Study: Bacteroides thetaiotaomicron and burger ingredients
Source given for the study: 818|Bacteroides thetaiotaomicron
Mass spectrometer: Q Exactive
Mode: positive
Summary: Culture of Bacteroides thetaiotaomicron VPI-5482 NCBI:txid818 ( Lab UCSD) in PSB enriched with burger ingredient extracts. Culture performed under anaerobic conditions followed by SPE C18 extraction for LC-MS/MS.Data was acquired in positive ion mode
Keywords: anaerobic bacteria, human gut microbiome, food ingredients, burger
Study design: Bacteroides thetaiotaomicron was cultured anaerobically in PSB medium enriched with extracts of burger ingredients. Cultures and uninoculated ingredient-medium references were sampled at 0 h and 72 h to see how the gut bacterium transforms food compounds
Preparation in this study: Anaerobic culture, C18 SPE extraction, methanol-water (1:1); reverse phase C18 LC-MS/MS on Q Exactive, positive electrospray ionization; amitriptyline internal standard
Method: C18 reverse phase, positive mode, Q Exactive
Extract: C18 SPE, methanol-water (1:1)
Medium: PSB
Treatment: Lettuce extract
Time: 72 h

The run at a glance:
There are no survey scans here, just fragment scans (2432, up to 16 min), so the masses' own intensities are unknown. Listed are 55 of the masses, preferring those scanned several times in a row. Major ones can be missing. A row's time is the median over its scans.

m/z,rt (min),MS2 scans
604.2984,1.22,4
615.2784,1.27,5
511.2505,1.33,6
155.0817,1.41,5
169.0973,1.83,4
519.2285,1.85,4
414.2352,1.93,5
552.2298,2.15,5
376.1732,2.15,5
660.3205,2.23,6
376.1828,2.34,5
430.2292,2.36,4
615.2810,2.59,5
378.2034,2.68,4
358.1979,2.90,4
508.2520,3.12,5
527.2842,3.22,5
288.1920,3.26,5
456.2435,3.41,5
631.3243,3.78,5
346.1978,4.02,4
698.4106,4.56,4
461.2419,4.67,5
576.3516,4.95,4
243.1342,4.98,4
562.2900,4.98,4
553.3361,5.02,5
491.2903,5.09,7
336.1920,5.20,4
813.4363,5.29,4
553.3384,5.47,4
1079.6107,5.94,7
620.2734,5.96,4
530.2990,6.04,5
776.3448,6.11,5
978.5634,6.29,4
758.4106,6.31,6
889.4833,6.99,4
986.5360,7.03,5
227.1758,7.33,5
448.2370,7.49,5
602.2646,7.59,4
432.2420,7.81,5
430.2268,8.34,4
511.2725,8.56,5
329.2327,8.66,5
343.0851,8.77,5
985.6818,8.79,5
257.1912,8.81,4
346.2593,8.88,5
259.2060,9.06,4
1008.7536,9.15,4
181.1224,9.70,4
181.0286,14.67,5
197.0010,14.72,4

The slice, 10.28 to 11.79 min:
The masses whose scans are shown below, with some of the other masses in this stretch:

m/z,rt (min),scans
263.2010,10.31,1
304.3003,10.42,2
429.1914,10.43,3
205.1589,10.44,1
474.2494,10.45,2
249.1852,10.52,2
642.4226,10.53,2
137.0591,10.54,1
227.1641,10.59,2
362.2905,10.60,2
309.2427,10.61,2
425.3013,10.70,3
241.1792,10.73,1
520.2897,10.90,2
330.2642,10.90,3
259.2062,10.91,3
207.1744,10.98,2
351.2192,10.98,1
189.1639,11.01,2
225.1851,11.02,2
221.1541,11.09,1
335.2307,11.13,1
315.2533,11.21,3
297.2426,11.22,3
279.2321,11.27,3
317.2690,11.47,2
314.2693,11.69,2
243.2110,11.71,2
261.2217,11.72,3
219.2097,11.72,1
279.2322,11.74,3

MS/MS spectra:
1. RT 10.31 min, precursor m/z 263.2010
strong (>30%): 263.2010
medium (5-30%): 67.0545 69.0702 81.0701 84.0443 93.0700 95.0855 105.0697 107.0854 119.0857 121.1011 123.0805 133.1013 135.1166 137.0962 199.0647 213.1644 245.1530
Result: The ion is C17H27O2+. Estimated probability 1.00.
Peak assignments: 67.0545 C5H7+ (loss of C12H20O2); 69.0702 C5H9+ (loss of C12H18O2); 81.0701 C6H9+ (loss of C11H18O2); 93.0700 C7H9+ (loss of C10H18O2); 95.0855 C7H11+ (loss of C10H16O2); 105.0697 C8H9+ (loss of C9H18O2); 107.0854 C8H11+ (loss of C9H16O2); 119.0857 C9H11+ (loss of C8H16O2); 121.1011 C9H13+ (loss of C8H14O2); 123.0805 C8H11O+ (loss of C9H16O); 133.1013 C10H13+ (loss of C7H14O2); 135.1166 C10H15+ (loss of C7H12O2); 137.0962 C9H13O+ (loss of C8H14O); 213.1644 C16H21+; 263.2010 C17H27O2+ precursor

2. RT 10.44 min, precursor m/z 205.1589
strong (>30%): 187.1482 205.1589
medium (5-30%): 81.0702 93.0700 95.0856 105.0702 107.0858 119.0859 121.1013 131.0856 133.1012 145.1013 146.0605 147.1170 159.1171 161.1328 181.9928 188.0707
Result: The ion is C14H21O+. Estimated probability 1.00.
Peak assignments: 81.0702 C6H9+ (loss of C8H12O); 93.0700 C7H9+ (loss of C7H12O); 95.0856 C7H11+ (loss of C7H10O); 105.0702 C8H9+ (loss of C6H12O); 107.0858 C8H11+ (loss of C6H10O); 119.0859 C9H11+ (loss of C5H10O); 121.1013 C9H13+ (loss of C5H8O); 131.0856 C10H11+ (loss of C4H10O); 133.1012 C10H13+ (loss of C4H8O); 145.1013 C11H13+ (loss of C3H8O); 147.1170 C11H15+ (loss of C3H6O); 159.1171 C12H15+ (loss of C2H6O); 161.1328 C12H17+ (loss of C2H4O); 187.1482 C14H19+ (loss of H2O); 205.1589 C14H21O+ precursor

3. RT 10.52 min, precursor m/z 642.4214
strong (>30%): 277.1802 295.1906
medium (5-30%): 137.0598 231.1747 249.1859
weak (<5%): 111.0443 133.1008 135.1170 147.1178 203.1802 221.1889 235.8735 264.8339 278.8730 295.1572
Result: The ion is C34H60NO10+. Another ion of the same compound would help confirm this. Estimated probability 0.94.
Peak assignments: 137.0598 C8H9O2+; 231.1747 C16H23O+; 249.1859 C16H25O2+; 277.1802 C17H25O3+; 295.1906 C17H27O4+

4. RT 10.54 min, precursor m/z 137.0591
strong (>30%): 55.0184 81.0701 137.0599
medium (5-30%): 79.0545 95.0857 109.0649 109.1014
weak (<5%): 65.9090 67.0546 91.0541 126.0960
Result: The ion is C8H9O2+. Estimated probability 1.00.
Peak assignments: 55.0184 C3H3O+ (loss of C5H6O); 67.0546 C5H7+ (loss of C3H2O2); 79.0545 C6H7+ (loss of C2H2O2); 81.0701 C6H9+ (loss of C2O2); 91.0541 C7H7+ (loss of CH2O2); 109.0649 C7H9O+ (loss of CO); 137.0599 C8H9O2+ precursor

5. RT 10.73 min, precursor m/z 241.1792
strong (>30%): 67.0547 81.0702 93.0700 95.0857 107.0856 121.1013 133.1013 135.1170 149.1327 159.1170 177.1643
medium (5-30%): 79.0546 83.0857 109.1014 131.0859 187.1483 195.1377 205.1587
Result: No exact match. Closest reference: FA 18:2;O3 ([M+H-H2O]+ 311.2217), shifted by -70.0419 (-C4H6O). 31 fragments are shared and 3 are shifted. Ion formula C14H25O3+. The formula is firmer than the structure.
Peak assignments: 67.0547 C5H7+ (loss of C9H18O3); 79.0546 C6H7+ (loss of C8H18O3); 81.0702 C6H9+ (loss of C8H16O3); 83.0857 C6H11+ (loss of C8H14O3); 93.0700 C7H9+ (loss of C7H16O3); 95.0857 C7H11+ (loss of C7H14O3); 107.0856 C8H11+ (loss of C6H14O3); 109.1014 C8H13+ (loss of C6H12O3); 121.1013 C9H13+ (loss of C5H12O3); 131.0859 C10H11+; 135.1170 C10H15+ (loss of C4H10O3); 149.1327 C11H17+ (loss of C3H8O3); 159.1170 C12H15+; 187.1483 C14H19+ (loss of 3 H2O); 195.1377 C12H19O2+ (loss of C2H6O); 205.1587 C14H21O+ (loss of 2 H2O)

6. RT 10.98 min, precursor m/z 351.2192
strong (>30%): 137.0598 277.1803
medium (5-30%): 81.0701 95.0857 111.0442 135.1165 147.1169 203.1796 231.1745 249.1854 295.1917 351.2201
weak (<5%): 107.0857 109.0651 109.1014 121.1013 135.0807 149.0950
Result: Low-mass fragments fit 147.1169 C11H15+, 135.1165 C10H15+, 111.0442 C6H7O2+, 95.0857 C7H11+, 81.0701 C6H9+. No confident formula. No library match.

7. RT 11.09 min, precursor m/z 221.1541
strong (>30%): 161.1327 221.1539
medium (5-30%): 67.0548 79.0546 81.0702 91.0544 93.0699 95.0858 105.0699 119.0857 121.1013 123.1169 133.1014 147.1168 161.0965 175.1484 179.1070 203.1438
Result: The ion is C14H21O2+. Estimated probability 1.00.
Peak assignments: 67.0548 C5H7+ (loss of C9H14O2); 79.0546 C6H7+ (loss of C8H14O2); 81.0702 C6H9+ (loss of C8H12O2); 91.0544 C7H7+ (loss of C7H14O2); 93.0699 C7H9+ (loss of C7H12O2); 95.0858 C7H11+ (loss of C7H10O2); 105.0699 C8H9+ (loss of C6H12O2); 119.0857 C9H11+ (loss of C5H10O2); 121.1013 C9H13+ (loss of C5H8O2); 123.1169 C9H15+ (loss of C5H6O2); 133.1014 C10H13+ (loss of C4H8O2); 147.1168 C11H15+ (loss of C3H6O2); 161.0965 C11H13O+ (loss of C3H8O); 161.1327 C12H17+ (loss of C2H4O2); 175.1484 C13H19+ (loss of CH2O2); 179.1070 C11H15O2+ (loss of C3H6); 203.1438 C14H19O+ (loss of H2O); 221.1539 C14H21O2+ precursor

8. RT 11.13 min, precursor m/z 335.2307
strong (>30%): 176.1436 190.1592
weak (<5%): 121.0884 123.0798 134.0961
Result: Ion formula probably C19H31N2O3+. Estimated probability 0.63.
Peak assignments: 176.1436 C12H18N+ (loss of C7H13NO3); 190.1592 C13H20N+ (loss of C6H11NO3)

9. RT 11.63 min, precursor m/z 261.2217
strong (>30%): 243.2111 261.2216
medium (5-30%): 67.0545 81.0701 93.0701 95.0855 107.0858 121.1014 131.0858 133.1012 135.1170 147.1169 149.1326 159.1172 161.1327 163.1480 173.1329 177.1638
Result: Lipid FA 18:3 (C18H30O2, [M+H-H2O]+), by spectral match. Class: fatty acid.
Peak assignments: 67.0545 C5H7+ (loss of C13H22O); 81.0701 C6H9+ (loss of C12H20O); 93.0701 C7H9+ (loss of C11H20O); 95.0855 C7H11+ (loss of C11H18O); 107.0858 C8H11+ (loss of C10H18O); 121.1014 C9H13+ (loss of C9H16O); 131.0858 C10H11+ (loss of C8H18O); 133.1012 C10H13+ (loss of C8H16O); 135.1170 C10H15+ (loss of C8H14O); 147.1169 C11H15+ (loss of C7H14O); 149.1326 C11H17+ (loss of C7H12O); 159.1172 C12H15+ (loss of C6H14O); 161.1327 C12H17+ (loss of C6H12O); 163.1480 C12H19+ (loss of C6H10O); 173.1329 C13H17+ (loss of C5H12O); 177.1638 C13H21+ (loss of C5H8O); 243.2111 C18H27+ (loss of H2O); 261.2216 C18H29O+ precursor

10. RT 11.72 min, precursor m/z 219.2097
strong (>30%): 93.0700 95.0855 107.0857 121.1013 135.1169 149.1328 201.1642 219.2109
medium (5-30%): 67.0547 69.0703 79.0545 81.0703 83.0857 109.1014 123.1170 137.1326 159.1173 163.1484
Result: Low-mass fragments fit 163.1484 C12H19+, 149.1328 C11H17+, 137.1326 C10H17+, 135.1169 C10H15+, 123.1170 C9H15+, 121.1013 C9H13+, 109.1014 C8H13+, 107.0857 C8H11+, 95.0855 C7H11+, 93.0700 C7H9+, 83.0857 C6H11+, 81.0703 C6H9+, 79.0545 C6H7+, 69.0703 C5H9+, 67.0547 C5H7+. No confident formula. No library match.

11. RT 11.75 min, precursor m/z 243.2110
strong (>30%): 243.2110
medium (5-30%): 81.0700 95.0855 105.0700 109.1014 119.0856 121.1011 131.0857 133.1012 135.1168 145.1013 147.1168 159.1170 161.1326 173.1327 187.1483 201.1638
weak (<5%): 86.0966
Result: Comes out with scan 9, and together they fit one molecule, C18H30O2, as [M+H-H2O]+ there and [M+H-2H2O]+ here. From this scan alone: Losses from the precursor: C3H6 to 201.1638, C4H8 to 187.1483. Low-mass fragments fit 173.1327 C13H17+, 161.1326 C12H17+, 159.1170 C12H15+, 147.1168 C11H15+, 145.1013 C11H13+, 135.1168 C10H15+, 133.1012 C10H13+, 131.0857 C10H11+, 121.1011 C9H13+, 119.0856 C9H11+, 109.1014 C8H13+, 105.0700 C8H9+, 95.0855 C7H11+, 81.0700 C6H9+. No confident formula. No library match.

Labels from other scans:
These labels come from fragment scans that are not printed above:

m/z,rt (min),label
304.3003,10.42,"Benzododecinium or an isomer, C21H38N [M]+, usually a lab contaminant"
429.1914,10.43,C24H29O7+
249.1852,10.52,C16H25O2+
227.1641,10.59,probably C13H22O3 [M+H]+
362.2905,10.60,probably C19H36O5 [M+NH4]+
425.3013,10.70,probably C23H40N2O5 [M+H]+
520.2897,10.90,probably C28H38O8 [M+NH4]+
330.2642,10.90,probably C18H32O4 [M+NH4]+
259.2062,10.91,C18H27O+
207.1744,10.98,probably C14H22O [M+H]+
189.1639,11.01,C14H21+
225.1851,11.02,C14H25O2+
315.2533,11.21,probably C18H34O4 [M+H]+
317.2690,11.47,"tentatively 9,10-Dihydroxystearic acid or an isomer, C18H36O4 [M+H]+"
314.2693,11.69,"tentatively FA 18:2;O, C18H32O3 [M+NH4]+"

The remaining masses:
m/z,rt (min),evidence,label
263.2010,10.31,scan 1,C17H27O2+
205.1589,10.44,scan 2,C14H21O+
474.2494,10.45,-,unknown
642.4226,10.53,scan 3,probably C34H60NO10+
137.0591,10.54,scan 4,C8H9O2+
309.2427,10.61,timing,probably [M+H-2H2O]+ of the molecule that gives 362.2905 (C19H36O5)
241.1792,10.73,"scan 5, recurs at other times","C14H25O3+ (perhaps background, or a peak's tail)"
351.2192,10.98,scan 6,unknown
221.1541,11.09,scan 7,C14H21O2+
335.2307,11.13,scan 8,tentatively C19H31N2O3+
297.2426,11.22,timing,probably [M+H-H2O]+ of the molecule that gives 315.2533 (C18H34O4)
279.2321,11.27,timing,probably [M+H-2H2O]+ of the molecule that gives 315.2533 (C18H34O4)
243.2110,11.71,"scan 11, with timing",probably [M+H-2H2O]+ of the molecule that gives 261.2217 (putatively FA 18:3)
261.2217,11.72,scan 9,"putatively FA 18:3, C18H30O2 [M+H-H2O]+"
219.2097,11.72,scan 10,unknown
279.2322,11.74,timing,probably [M+H]+ of the molecule that gives 261.2217 (putatively FA 18:3)

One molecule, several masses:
- At 10.60 min, 2 masses probably come from one molecule, C19H36O5: 362.2905 [M+NH4]+ and 309.2427 [M+H-2H2O]+.
- At 11.21 min, 3 masses probably come from one molecule, C18H34O4: 315.2533 [M+H]+, 297.2426 [M+H-H2O]+ and 279.2321 [M+H-2H2O]+.
- At 11.72 min, 3 masses probably come from one molecule, putatively FA 18:3 (C18H30O2): 261.2217 [M+H-H2O]+, 279.2322 [M+H]+ and 243.2110 [M+H-2H2O]+.